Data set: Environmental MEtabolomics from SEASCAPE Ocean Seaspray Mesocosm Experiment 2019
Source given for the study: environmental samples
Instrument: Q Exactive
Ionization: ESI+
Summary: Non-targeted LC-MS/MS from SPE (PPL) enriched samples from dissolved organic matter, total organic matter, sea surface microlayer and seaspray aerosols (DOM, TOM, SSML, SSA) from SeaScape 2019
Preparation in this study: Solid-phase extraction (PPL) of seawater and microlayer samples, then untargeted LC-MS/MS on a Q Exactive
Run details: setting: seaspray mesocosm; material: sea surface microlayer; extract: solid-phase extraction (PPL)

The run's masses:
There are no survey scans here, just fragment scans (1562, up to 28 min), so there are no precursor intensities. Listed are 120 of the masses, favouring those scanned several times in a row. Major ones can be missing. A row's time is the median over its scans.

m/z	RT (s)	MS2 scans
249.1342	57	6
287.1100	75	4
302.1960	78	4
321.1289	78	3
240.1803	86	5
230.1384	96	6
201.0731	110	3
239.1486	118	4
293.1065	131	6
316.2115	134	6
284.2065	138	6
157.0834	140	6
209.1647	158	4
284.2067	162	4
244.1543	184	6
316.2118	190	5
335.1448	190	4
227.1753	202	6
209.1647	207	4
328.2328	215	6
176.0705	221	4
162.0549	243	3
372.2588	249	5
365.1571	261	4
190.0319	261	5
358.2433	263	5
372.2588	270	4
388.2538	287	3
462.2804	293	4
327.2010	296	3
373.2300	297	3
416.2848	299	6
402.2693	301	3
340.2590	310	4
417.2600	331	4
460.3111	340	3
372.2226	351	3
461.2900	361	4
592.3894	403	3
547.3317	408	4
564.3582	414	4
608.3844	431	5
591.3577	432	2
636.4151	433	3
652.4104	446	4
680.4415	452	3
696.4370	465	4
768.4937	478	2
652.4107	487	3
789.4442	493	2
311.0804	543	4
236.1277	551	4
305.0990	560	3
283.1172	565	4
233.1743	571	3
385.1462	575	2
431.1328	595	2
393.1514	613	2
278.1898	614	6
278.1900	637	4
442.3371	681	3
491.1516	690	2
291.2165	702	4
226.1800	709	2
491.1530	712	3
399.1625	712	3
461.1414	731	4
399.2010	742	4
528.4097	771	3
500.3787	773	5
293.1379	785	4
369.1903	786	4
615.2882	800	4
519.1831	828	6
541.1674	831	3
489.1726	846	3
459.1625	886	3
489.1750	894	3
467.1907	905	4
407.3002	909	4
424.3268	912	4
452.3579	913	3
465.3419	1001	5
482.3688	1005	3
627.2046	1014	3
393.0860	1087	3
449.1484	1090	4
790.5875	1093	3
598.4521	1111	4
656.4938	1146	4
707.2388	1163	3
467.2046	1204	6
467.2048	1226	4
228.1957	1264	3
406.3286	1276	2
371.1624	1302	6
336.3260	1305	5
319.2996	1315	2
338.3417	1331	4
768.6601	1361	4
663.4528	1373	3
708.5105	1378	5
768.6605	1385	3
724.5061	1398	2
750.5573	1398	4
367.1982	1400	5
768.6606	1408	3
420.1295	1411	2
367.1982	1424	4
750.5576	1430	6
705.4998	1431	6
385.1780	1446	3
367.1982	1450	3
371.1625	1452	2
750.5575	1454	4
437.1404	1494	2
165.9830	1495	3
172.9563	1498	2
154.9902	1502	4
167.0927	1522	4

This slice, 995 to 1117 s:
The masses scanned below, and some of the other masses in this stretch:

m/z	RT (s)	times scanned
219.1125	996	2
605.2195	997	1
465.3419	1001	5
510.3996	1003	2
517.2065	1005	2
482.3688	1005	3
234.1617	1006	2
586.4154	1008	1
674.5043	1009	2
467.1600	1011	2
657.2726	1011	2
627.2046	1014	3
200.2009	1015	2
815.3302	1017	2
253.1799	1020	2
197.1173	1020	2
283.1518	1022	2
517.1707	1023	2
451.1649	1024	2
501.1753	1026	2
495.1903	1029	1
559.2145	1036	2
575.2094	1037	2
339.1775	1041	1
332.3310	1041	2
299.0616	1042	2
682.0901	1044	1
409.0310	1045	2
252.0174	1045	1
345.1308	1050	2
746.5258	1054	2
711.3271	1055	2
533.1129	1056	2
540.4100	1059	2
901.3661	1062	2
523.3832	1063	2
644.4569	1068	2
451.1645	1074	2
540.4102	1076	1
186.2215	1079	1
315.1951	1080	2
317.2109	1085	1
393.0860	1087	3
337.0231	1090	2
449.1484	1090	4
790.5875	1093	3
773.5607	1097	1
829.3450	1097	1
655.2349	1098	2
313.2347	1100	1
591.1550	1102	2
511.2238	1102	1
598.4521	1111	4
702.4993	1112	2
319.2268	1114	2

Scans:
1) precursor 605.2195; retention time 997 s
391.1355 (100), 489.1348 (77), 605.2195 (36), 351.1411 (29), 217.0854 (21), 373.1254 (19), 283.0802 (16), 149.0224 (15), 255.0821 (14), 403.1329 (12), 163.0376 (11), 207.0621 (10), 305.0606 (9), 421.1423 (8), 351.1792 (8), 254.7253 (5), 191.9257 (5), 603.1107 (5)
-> Likely formula C28H38O13 ([M+Na]+, ion C28H38NaO13+). Estimated probability 0.88.
Peak assignments:
  149.0224: C8H5O3+
  163.0376: C9H7O3+
  207.0621: C9H12NaO4+
  217.0854: C13H13O3+
  283.0802: C13H15O7+
  351.1411: C16H24NaO7+
  351.1792: C19H27O6+
  373.1254: C18H22NaO7+
  391.1355: C18H24NaO8+
  489.1348: C22H26NaO11+ (loss of C6H12O2)
  605.2195: C28H38NaO13+ precursor

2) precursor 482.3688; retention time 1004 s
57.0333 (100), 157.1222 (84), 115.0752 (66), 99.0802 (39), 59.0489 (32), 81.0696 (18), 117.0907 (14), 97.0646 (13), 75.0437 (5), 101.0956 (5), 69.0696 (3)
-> Likely formula C24H48O8 ([M+NH4]+, ion C24H52NO8+). Estimated probability 0.89. Likely class: Organooxygen compounds.
Structure candidates for C24H48O8 [M+NH4]+, most likely first:
  C=CCOCC(C)OCC(C)OCC(C)OCC(C)OCC(C)OCC(C)OCC(C)O (in silico), p=22%
  not listed, p=78%
Peak assignments:
  57.0333: C3H5O+
  59.0489: C3H7O+
  75.0437: C3H7O2+
  81.0696: C6H9+
  97.0646: C6H9O+
  99.0802: C6H11O+
  101.0956: C6H13O+
  115.0752: C6H11O2+
  117.0907: C6H13O2+
  157.1222: C9H17O2+

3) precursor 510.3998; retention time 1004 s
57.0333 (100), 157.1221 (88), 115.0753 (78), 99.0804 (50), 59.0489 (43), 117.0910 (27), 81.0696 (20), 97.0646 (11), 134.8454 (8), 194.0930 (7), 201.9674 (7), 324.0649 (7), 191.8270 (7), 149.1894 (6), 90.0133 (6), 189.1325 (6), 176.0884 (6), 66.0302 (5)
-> Likely formula C26H52O8 ([M+NH4]+, ion C26H56NO8+). Estimated probability 0.74. Likely class: Organooxygen compounds.
Structure candidates for C26H52O8 [M+NH4]+, most likely first:
  C=CCOCC(C)OCC(C)OCC(C)OCC(C)OCC(C)OCC(C)OCC(C)OCC (in silico), p=8%
  C=CCOC(C)COC(C)COC(C)COC(C)COC(C)COC(C)COC(C)COCC (in silico), p=4%
  not listed, p=88%
Peak assignments:
  57.0333: C3H5O+
  59.0489: C3H7O+
  81.0696: C6H9+
  97.0646: C6H9O+
  99.0804: C6H11O+
  115.0753: C6H11O2+
  117.0910: C6H13O2+
  157.1221: C9H17O2+

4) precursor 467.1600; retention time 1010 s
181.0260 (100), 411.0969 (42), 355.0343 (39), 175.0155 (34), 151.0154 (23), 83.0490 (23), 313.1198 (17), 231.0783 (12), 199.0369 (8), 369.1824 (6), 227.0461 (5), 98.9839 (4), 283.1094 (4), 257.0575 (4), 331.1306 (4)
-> Best ion formula, uncertain: C19H33O9P2+. Estimated probability 0.51.
Peak assignments:
  83.0490: C5H7O+
  98.9839: H4O4P+
  151.0154: C4H8O4P+
  175.0155: C6H8O4P+
  181.0260: C5H10O5P+
  199.0369: C5H12O6P+
  227.0461: C10H12O4P+
  231.0783: C10H16O4P+
  257.0575: C11H14O5P+
  283.1094: C14H20O4P+ (loss of C5H13O5P)
  313.1198: C15H22O5P+ (loss of C4H11O4P)
  355.0343: C11H17O9P2+ (loss of C8H16)
  369.1824: C19H30O5P+ (loss of H3PO4)
  411.0969: C15H25O9P2+ (loss of C4H8)

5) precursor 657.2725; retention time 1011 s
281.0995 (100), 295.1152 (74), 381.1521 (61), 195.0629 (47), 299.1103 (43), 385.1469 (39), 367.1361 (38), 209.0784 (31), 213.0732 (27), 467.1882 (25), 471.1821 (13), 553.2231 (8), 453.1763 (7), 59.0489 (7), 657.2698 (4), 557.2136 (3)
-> Likely formula C29H46O15 ([M+Na]+, ion C29H46NaO15+). Estimated probability 0.99. Likely class: Carboxylic acids and derivatives.
Structure candidates for C29H46O15 [M+Na]+, most likely first:
  COC(=O)CC(C)OC(=O)CC(C)OC(=O)CC(C)OC(=O)CC(C)OC(=O)CC(C)OC(=O)CC(C)OC(=O)CC(C)O (in silico), p=18%
  not listed, p=82%
Peak assignments:
  59.0489: C3H7O+
  195.0629: C8H12NaO4+
  209.0784: C9H14NaO4+
  213.0732: C8H14NaO5+
  281.0995: C12H18NaO6+
  295.1152: C13H20NaO6+
  299.1103: C12H20NaO7+
  367.1361: C16H24NaO8+
  381.1521: C17H26NaO8+
  385.1469: C16H26NaO9+
  467.1882: C21H32NaO10+ (loss of C8H14O5)
  471.1821: C20H32NaO11+ (loss of C9H14O4)
  553.2231: C25H38NaO12+ (loss of C4H8O3)
  657.2698: C29H46NaO15+ precursor

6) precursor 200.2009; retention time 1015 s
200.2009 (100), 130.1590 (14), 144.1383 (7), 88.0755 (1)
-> Likely formula C12H25NO ([M+H]+, ion C12H26NO+). Estimated probability 0.99.
Structure candidates for C12H25NO [M+H]+, most likely first:
  N,N-dibutylbutanamide, CCCCN(CCCC)C(=O)CCC, p=28%
  N,N-dibutyl-2-methylpropanamide, CCCCN(CCCC)C(=O)C(C)C, p=14%
  not listed, p=58%
Peak assignments:
  88.0755: C4H10NO+ (loss of C8H16)
  130.1590: C8H20N+ (loss of C4H6O)
  144.1383: C8H18NO+ (loss of C4H8)
  200.2009: C12H26NO+ precursor

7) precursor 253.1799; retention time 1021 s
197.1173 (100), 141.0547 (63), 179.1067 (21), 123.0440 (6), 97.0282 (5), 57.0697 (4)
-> Likely formula C15H24O3 ([M+H]+, ion C15H25O3+). Estimated probability 0.95.
Structure candidates for C15H24O3 [M+H]+, most likely first:
  5,7-ditert-butyl-8-oxabicyclo[3.2.1]octane-3,6-dione, CC(C)(C)C1C(=O)C2(C(C)(C)C)CC(=O)CC1O2, p=9%
  CC(C)(C)CC(=O)C=CC=CC(=O)OC(C)(C)C (in silico), p=4%
  not listed, p=87%
Peak assignments:
  97.0282: C5H5O2+ (loss of C10H20O)
  123.0440: C7H7O2+ (loss of C8H18O)
  141.0547: C7H9O3+ (loss of C8H16)
  179.1067: C11H15O2+ (loss of C4H10O)
  197.1173: C11H17O3+ (loss of C4H8)

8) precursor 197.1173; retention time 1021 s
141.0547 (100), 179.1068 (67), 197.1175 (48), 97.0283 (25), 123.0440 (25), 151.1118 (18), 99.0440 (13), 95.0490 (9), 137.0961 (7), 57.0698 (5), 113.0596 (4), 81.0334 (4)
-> The ion is C11H17O3+. Estimated probability 1.00.
Peak assignments:
  57.0698: C4H9+ (loss of C7H8O3)
  81.0334: C5H5O+ (loss of C6H12O2)
  95.0490: C6H7O+ (loss of C5H10O2)
  97.0283: C5H5O2+ (loss of C6H12O)
  99.0440: C5H7O2+ (loss of C6H10O)
  113.0596: C6H9O2+ (loss of C5H8O)
  123.0440: C7H7O2+ (loss of C4H10O)
  137.0961: C9H13O+ (loss of C2H4O2)
  141.0547: C7H9O3+ (loss of C4H8)
  151.1118: C10H15O+ (loss of CH2O2)
  179.1068: C11H15O2+ (loss of H2O)
  197.1175: C11H17O3+ precursor

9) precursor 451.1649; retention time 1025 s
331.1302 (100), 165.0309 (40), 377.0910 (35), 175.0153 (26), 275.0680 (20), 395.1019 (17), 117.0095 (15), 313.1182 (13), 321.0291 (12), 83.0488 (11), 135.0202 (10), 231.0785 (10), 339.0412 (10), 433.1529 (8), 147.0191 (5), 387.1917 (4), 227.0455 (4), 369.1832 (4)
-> Best ion formula, uncertain: C19H33O8P2+. Estimated probability 0.61.
Peak assignments:
  83.0488: C5H7O+
  135.0202: C4H8O3P+
  165.0309: C5H10O4P+
  175.0153: C6H8O4P+
  227.0455: C10H12O4P+
  313.1182: C15H22O5P+ (loss of C4H11O3P)
  377.0910: C15H23O7P2+ (loss of C4H10O)
  395.1019: C15H25O8P2+ (loss of C4H8)
  433.1529: C19H31O7P2+ (loss of H2O)

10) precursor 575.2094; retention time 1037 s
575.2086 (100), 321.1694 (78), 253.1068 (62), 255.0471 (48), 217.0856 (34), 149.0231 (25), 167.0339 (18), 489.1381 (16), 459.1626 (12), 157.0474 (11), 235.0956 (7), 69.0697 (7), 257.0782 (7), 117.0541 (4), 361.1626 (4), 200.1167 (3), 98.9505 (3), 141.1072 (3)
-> Likely formula C27H36O12 ([M+Na]+, ion C27H36NaO12+). Estimated probability 0.94.
Peak assignments:
  69.0697: C5H9+
  117.0541: C5H9O3+
  149.0231: C8H5O3+
  157.0474: C5H10NaO4+
  167.0339: C8H7O4+
  217.0856: C13H13O3+
  235.0956: C13H15O4+
  253.1068: C13H17O5+
  255.0471: C9H12NaO7+
  257.0782: C13H14NaO4+
  321.1694: C18H25O5+
  361.1626: C20H25O6+
  575.2086: C27H36NaO12+ precursor

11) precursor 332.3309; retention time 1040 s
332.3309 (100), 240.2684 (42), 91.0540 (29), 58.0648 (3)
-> [M]+ of C23H42N: Benzyl-dimethyl-tetradecylammonium, CCCCCCCCCCCCCC[N+](C)(C)Cc1ccccc1, or an isomer much like it. Estimated probability 0.97. Likely class: Benzene and substituted derivatives.
Peak assignments:
  58.0648: C3H8N+
  91.0540: C7H7+
  240.2684: C16H34N+ (loss of C7H8)
  332.3309: C23H42N+ precursor

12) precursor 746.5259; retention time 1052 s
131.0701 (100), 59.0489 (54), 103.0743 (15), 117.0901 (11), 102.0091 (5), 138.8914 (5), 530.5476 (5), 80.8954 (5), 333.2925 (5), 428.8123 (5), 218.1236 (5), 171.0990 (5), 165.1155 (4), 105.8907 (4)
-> Likely formula C36H72O14 ([M+NH4]+, ion C36H76NO14+). Estimated probability 0.92. Likely class: Organooxygen compounds.
Structure candidates for C36H72O14 [M+NH4]+, most likely first:
  CC(O)COC(C)COC(C)COC(C)COC(C)COC(C)COC(C)COC(C)COC(C)COC(C)COC(C)COCCC(=O)O, p=15%
  not listed, p=85%
Peak assignments:
  59.0489: C3H7O+
  103.0743: C5H11O2+
  117.0901: C6H13O2+
  131.0701: C6H11O3+

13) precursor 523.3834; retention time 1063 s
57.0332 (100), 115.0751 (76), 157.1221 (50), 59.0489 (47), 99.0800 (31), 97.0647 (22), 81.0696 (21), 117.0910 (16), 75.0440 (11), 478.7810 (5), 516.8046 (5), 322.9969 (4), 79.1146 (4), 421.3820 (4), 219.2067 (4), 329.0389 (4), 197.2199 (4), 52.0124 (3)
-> Likely formula C27H54O9 ([M+H]+, ion C27H55O9+). Estimated probability 0.92. Likely class: Organooxygen compounds.
Structure candidates, most likely first:
  PPG (9), CC(O)COC(C)COC(C)COC(C)COC(C)COC(C)COC(C)COC(C)COC(C)CO as [M+H-H2O]+, p=16%
  C=CCOCC(C)OCC(C)OCC(C)OCC(C)OCC(C)OCC(C)OCC(C)OCC(C)O as [M+H]+ (in silico), p=14%
  C=CCOC(C)COC(C)COC(C)COC(C)COC(C)COC(C)COC(C)COC(C)CO as [M+H]+ (in silico), p=3%
  not listed, p=67%
Peak assignments:
  57.0332: C3H5O+
  59.0489: C3H7O+
  75.0440: C3H7O2+
  81.0696: C6H9+
  97.0647: C6H9O+
  99.0800: C6H11O+
  115.0751: C6H11O2+
  117.0910: C6H13O2+
  157.1221: C9H17O2+

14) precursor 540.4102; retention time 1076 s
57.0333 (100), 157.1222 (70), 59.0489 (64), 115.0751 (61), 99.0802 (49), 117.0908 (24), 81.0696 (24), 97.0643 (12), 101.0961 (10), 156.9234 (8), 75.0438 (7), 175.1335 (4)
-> Likely formula C27H54O9 ([M+NH4]+, ion C27H58NO9+). Estimated probability 0.90. Likely class: Organooxygen compounds.
Structure candidates for C27H54O9 [M+NH4]+, most likely first:
  C=CCOCC(C)OCC(C)OCC(C)OCC(C)OCC(C)OCC(C)OCC(C)OCC(C)O (in silico), p=19%
  C=CCOC(C)COC(C)COC(C)COC(C)COC(C)COC(C)COC(C)COC(C)CO (in silico), p=3%
  not listed, p=78%
Peak assignments:
  57.0333: C3H5O+
  59.0489: C3H7O+
  75.0438: C3H7O2+
  81.0696: C6H9+
  97.0643: C6H9O+
  99.0802: C6H11O+
  101.0961: C6H13O+
  115.0751: C6H11O2+
  117.0908: C6H13O2+
  157.1222: C9H17O2+

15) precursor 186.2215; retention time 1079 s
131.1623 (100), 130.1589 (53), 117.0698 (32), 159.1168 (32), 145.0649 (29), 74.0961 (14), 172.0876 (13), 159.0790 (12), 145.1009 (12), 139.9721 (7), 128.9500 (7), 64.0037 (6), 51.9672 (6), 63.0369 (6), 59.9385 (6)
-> Best ion formula, uncertain: C12H28N+. Much of the strong signal is not assigned to this ion.

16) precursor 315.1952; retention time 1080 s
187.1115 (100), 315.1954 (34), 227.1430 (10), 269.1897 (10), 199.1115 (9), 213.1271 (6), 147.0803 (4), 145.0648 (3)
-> [M+H]+, C20H26O3, CC(C)c1ccc2c(c1)C(=O)CC1C(C)(C(=O)O)CCCC21C, 1,4a-dimethyl-9-oxo-7-propan-2-yl-3,4,10,10a-tetrahydro-2H-phenanthrene-1-carboxylic acid [level 2]. Compound class: Lipids and lipid-like molecules / Prenol lipids.
Peak assignments:
  145.0648: C10H9O+ (loss of C10H18O2)
  147.0803: C10H11O+ (loss of C10H16O2)
  187.1115: C13H15O+ (loss of C7H12O2)
  199.1115: C14H15O+ (loss of C6H12O2)
  213.1271: C15H17O+ (loss of C5H10O2)
  227.1430: C16H19O+ (loss of C4H8O2)
  269.1897: C19H25O+ (loss of CH2O2)
  315.1954: C20H27O3+ precursor

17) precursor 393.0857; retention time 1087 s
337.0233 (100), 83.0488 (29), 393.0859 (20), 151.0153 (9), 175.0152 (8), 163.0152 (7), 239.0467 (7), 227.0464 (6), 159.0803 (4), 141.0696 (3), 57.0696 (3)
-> Losses from the precursor: C4H8 to 337.0233. By mass alone: 83.0488 C5H7O+. Ranked ion formulas (unconfirmed): C15H23O8P2+, score 0.31; C20H19NaO5P+, score 0.10.

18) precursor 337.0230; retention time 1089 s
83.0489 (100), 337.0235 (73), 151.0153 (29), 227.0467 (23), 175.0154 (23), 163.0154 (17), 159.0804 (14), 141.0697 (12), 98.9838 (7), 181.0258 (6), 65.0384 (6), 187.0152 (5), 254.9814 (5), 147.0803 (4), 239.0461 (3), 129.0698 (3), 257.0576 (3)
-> By mass alone: 83.0489 C5H7O+, 65.0384 C5H5+. Ranked ion formulas (unconfirmed): C11H15O8P2+, score 0.25.

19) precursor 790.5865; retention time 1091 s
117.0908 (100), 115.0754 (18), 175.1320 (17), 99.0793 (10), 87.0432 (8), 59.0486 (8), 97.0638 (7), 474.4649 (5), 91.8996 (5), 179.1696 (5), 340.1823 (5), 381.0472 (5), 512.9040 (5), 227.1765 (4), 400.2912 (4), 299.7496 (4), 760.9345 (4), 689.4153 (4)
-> [M+NH4]+ of C39H80O14, probably CC(O)COC(C)COC(C)COC(C)COC(C)COC(C)COC(C)COC(C)COC(C)COC(C)COC(C)COC(C)COC(C)CO. Estimated probability 0.74. Likely class: Organooxygen compounds.
Structure candidates for C39H80O14 [M+NH4]+, most likely first:
  CC(O)COC(C)COC(C)COC(C)COC(C)COC(C)COC(C)COC(C)COC(C)COC(C)COC(C)COC(C)COC(C)CO, p=74%
  not listed, p=26%
Peak assignments:
  59.0486: C3H7O+
  87.0432: C4H7O2+
  97.0638: C6H9O+
  99.0793: C6H11O+
  115.0754: C6H11O2+
  117.0908: C6H13O2+
  175.1320: C9H19O3+

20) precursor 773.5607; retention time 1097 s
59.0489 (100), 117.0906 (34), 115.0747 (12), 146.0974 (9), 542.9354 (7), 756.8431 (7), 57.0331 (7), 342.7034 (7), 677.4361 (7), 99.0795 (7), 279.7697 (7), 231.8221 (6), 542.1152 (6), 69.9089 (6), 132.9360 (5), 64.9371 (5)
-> Elutes with scan 19, and together they fit one molecule, C39H80O14, as [M+NH4]+ there and [M+H]+ here. So this ion is probably C39H81O14+.
Peak assignments:
  57.0331: C3H5O+
  59.0489: C3H7O+
  99.0795: C6H11O+
  115.0747: C6H11O2+
  117.0906: C6H13O2+

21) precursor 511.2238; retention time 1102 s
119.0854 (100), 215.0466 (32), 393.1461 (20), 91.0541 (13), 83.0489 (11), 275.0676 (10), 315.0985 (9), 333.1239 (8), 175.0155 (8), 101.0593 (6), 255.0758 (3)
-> Best ion formula, uncertain: C29H36O6P+. Estimated probability 0.78.
Structure candidates for C29H35O6P [M+H]+, most likely first:
  CC(C)(c1ccccc1)c1ccc(OP2(=O)OCC(CO)(CO)CO2)c(C(C)(C)c2ccccc2)c1 (in silico), p=10%
  not listed, p=90%
Peak assignments:
  83.0489: C5H7O+
  91.0541: C7H7+
  101.0593: C5H9O2+
  119.0854: C9H11+
  175.0155: C6H8O4P+
  215.0466: C9H12O4P+
  275.0676: C11H16O6P+
  315.0985: C14H20O6P+ (loss of C15H16)
  333.1239: C18H22O4P+ (loss of C11H14O2)
  393.1461: C20H26O6P+ (loss of C9H10)

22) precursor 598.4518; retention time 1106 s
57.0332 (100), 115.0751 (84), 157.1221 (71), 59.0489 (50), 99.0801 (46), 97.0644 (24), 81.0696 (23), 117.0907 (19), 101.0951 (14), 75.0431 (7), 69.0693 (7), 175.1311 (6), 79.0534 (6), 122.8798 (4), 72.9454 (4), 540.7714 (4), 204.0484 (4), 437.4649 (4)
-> Likely formula C30H60O10 ([M+NH4]+, ion C30H64NO10+). Estimated probability 0.94. Likely class: Organooxygen compounds.
Structure candidates for C30H60O10 [M+NH4]+, most likely first:
  C=CCOCC(C)OCC(C)OCC(C)OCC(C)OCC(C)OCC(C)OCC(C)OCC(C)OCC(C)O (in silico), p=18%
  C=CCOC(C)COC(C)COC(C)COC(C)COC(C)COC(C)COC(C)COC(C)COC(C)CO (in silico), p=5%
  not listed, p=77%
Peak assignments:
  57.0332: C3H5O+
  59.0489: C3H7O+
  69.0693: C5H9+
  75.0431: C3H7O2+
  79.0534: C6H7+
  81.0696: C6H9+
  97.0644: C6H9O+
  99.0801: C6H11O+
  101.0951: C6H13O+
  115.0751: C6H11O2+
  117.0907: C6H13O2+
  157.1221: C9H17O2+

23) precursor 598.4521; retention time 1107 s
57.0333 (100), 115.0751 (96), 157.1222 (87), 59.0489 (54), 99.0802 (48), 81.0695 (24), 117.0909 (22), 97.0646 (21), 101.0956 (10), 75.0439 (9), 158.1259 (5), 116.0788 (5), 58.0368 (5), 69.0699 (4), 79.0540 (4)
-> Likely formula C30H60O10 ([M+NH4]+, ion C30H64NO10+). Estimated probability 0.93. Likely class: Organooxygen compounds.
Structure candidates for C30H60O10 [M+NH4]+, most likely first:
  C=CCOCC(C)OCC(C)OCC(C)OCC(C)OCC(C)OCC(C)OCC(C)OCC(C)OCC(C)O (in silico), p=18%
  C=CCOC(C)COC(C)COC(C)COC(C)COC(C)COC(C)COC(C)COC(C)COC(C)CO (in silico), p=5%
  not listed, p=77%
Peak assignments:
  57.0333: C3H5O+
  59.0489: C3H7O+
  75.0439: C3H7O2+
  81.0695: C6H9+
  97.0646: C6H9O+
  99.0802: C6H11O+
  101.0956: C6H13O+
  115.0751: C6H11O2+
  117.0909: C6H13O2+
  157.1222: C9H17O2+

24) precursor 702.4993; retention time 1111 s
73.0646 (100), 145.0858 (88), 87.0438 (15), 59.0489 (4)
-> Best ion formula, uncertain: C34H72NO13+. Estimated probability 0.68.
Peak assignments:
  59.0489: C3H7O+
  73.0646: C4H9O+
  87.0438: C4H7O2+
  145.0858: C7H13O3+

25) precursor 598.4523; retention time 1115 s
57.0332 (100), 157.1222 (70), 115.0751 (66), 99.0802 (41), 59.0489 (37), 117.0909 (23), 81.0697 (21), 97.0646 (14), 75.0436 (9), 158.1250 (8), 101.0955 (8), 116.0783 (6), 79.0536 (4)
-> Likely formula C30H60O10 ([M+NH4]+, ion C30H64NO10+). Estimated probability 0.93. Likely class: Organooxygen compounds.
Structure candidates for C30H60O10 [M+NH4]+, most likely first:
  C=CCOCC(C)OCC(C)OCC(C)OCC(C)OCC(C)OCC(C)OCC(C)OCC(C)OCC(C)O (in silico), p=18%
  C=CCOC(C)COC(C)COC(C)COC(C)COC(C)COC(C)COC(C)COC(C)COC(C)CO (in silico), p=5%
  not listed, p=77%
Peak assignments:
  57.0332: C3H5O+
  59.0489: C3H7O+
  75.0436: C3H7O2+
  79.0536: C6H7+
  81.0697: C6H9+
  97.0646: C6H9O+
  99.0802: C6H11O+
  101.0955: C6H13O+
  115.0751: C6H11O2+
  117.0909: C6H13O2+
  157.1222: C9H17O2+

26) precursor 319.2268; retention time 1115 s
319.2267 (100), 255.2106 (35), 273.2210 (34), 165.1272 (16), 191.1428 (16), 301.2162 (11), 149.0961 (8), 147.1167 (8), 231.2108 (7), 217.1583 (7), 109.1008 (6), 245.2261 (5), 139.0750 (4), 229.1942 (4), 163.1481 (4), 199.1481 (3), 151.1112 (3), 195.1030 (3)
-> Likely formula C20H30O3 ([M+H]+, ion C20H31O3+). Estimated probability 0.95. Likely class: Prenol lipids.
Peak assignments:
  109.1008: C8H13+
  139.0750: C8H11O2+ (loss of C12H20O)
  147.1167: C11H15+ (loss of C9H16O3)
  149.0961: C10H13O+ (loss of C10H18O2)
  151.1112: C10H15O+ (loss of C10H16O2)
  163.1481: C12H19+ (loss of C8H12O3)
  165.1272: C11H17O+ (loss of C9H14O2)
  191.1428: C13H19O+ (loss of C7H12O2)
  199.1481: C15H19+ (loss of C5H12O3)
  217.1583: C15H21O+ (loss of C5H10O2)
  229.1942: C17H25+ (loss of C3H6O3)
  231.2108: C17H27+ (loss of C3H4O3)
  245.2261: C18H29+ (loss of C2H2O3)
  255.2106: C19H27+ (loss of CH2O2 + H2O)
  273.2210: C19H29O+ (loss of CH2O2)
  301.2162: C20H29O2+ (loss of H2O)
  319.2267: C20H31O3+ precursor

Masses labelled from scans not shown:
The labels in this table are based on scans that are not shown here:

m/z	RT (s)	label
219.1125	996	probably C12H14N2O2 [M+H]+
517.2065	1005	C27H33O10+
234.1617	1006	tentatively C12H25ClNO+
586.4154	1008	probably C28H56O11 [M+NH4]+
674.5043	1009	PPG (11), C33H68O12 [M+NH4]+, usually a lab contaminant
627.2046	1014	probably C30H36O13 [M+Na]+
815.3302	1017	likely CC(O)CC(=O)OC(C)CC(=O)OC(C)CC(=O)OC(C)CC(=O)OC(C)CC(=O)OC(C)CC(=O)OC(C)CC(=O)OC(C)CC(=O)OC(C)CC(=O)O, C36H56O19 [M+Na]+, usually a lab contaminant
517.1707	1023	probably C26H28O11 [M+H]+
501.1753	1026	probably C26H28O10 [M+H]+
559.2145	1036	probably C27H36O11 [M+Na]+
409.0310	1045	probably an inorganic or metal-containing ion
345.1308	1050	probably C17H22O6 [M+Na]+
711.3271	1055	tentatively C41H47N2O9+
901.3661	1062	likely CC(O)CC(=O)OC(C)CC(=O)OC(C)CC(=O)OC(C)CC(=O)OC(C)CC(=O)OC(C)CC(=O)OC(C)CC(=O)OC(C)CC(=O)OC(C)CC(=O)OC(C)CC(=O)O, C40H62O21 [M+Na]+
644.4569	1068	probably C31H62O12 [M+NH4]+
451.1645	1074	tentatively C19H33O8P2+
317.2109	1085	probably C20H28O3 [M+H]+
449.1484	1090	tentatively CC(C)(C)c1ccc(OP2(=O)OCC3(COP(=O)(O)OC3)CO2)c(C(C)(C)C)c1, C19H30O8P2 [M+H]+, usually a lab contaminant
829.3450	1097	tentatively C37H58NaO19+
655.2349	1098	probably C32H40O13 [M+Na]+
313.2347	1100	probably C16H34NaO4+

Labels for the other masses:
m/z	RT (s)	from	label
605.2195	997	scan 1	probably C28H38O13 [M+Na]+
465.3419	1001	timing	probably [M+H]+ of the molecule that gives 482.3688 (C24H48O8)
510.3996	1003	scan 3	probably C26H52O8 [M+NH4]+
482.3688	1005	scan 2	probably C24H48O8 [M+NH4]+
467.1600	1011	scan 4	tentatively C19H33O9P2+
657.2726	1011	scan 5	probably C29H46O15 [M+Na]+
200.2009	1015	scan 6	probably C12H25NO [M+H]+
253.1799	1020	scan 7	probably C15H24O3 [M+H]+
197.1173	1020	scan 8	C11H17O3+
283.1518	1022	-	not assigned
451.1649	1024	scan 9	tentatively C19H33O8P2+
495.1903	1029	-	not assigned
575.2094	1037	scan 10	probably C27H36O12 [M+Na]+
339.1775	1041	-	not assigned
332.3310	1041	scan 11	Benzyl-dimethyl-tetradecylammonium or an isomer, C23H42N [M]+, usually a lab contaminant
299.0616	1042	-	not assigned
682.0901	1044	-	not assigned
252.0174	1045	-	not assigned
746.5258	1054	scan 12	probably C36H72O14 [M+NH4]+
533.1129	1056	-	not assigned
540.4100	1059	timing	probably [M+NH4]+ of the molecule that gives 523.3832 (C27H54O9)
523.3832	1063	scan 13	probably C27H54O9 [M+H]+
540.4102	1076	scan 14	probably C27H54O9 [M+NH4]+
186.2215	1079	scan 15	tentatively C12H28N+ (the spectrum may be mixed)
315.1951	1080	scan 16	putatively 1,4a-dimethyl-9-oxo-7-propan-2-yl-3,4,10,10a-tetrahydro-2H-phenanthrene-1-carboxylic acid, C20H26O3 [M+H]+
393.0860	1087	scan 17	not assigned
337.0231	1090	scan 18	not assigned
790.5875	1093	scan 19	likely CC(O)COC(C)COC(C)COC(C)COC(C)COC(C)COC(C)COC(C)COC(C)COC(C)COC(C)COC(C)COC(C)CO, C39H80O14 [M+NH4]+, usually a lab contaminant
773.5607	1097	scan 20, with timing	probably [M+H]+ of the molecule that gives 790.5875 (C39H80O14), usually a lab contaminant
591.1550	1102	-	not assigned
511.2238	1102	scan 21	tentatively C29H36O6P+
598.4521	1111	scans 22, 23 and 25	probably C30H60O10 [M+NH4]+
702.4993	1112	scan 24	tentatively C34H72NO13+
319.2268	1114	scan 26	probably C20H30O3 [M+H]+

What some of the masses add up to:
- At 1005 s, 2 masses probably come from one molecule, C24H48O8: 482.3688 [M+NH4]+ and 465.3419 [M+H]+.
- At 1063 s, 2 masses probably come from one molecule, C27H54O9: 523.3832 [M+H]+ and 540.4100 [M+NH4]+.
- At 1093 s, 2 masses probably come from one molecule, likely CC(O)COC(C)COC(C)COC(C)COC(C)COC(C)COC(C)COC(C)COC(C)COC(C)COC(C)COC(C)COC(C)CO (C39H80O14), usually a lab contaminant: 790.5875 [M+NH4]+ and 773.5607 [M+H]+.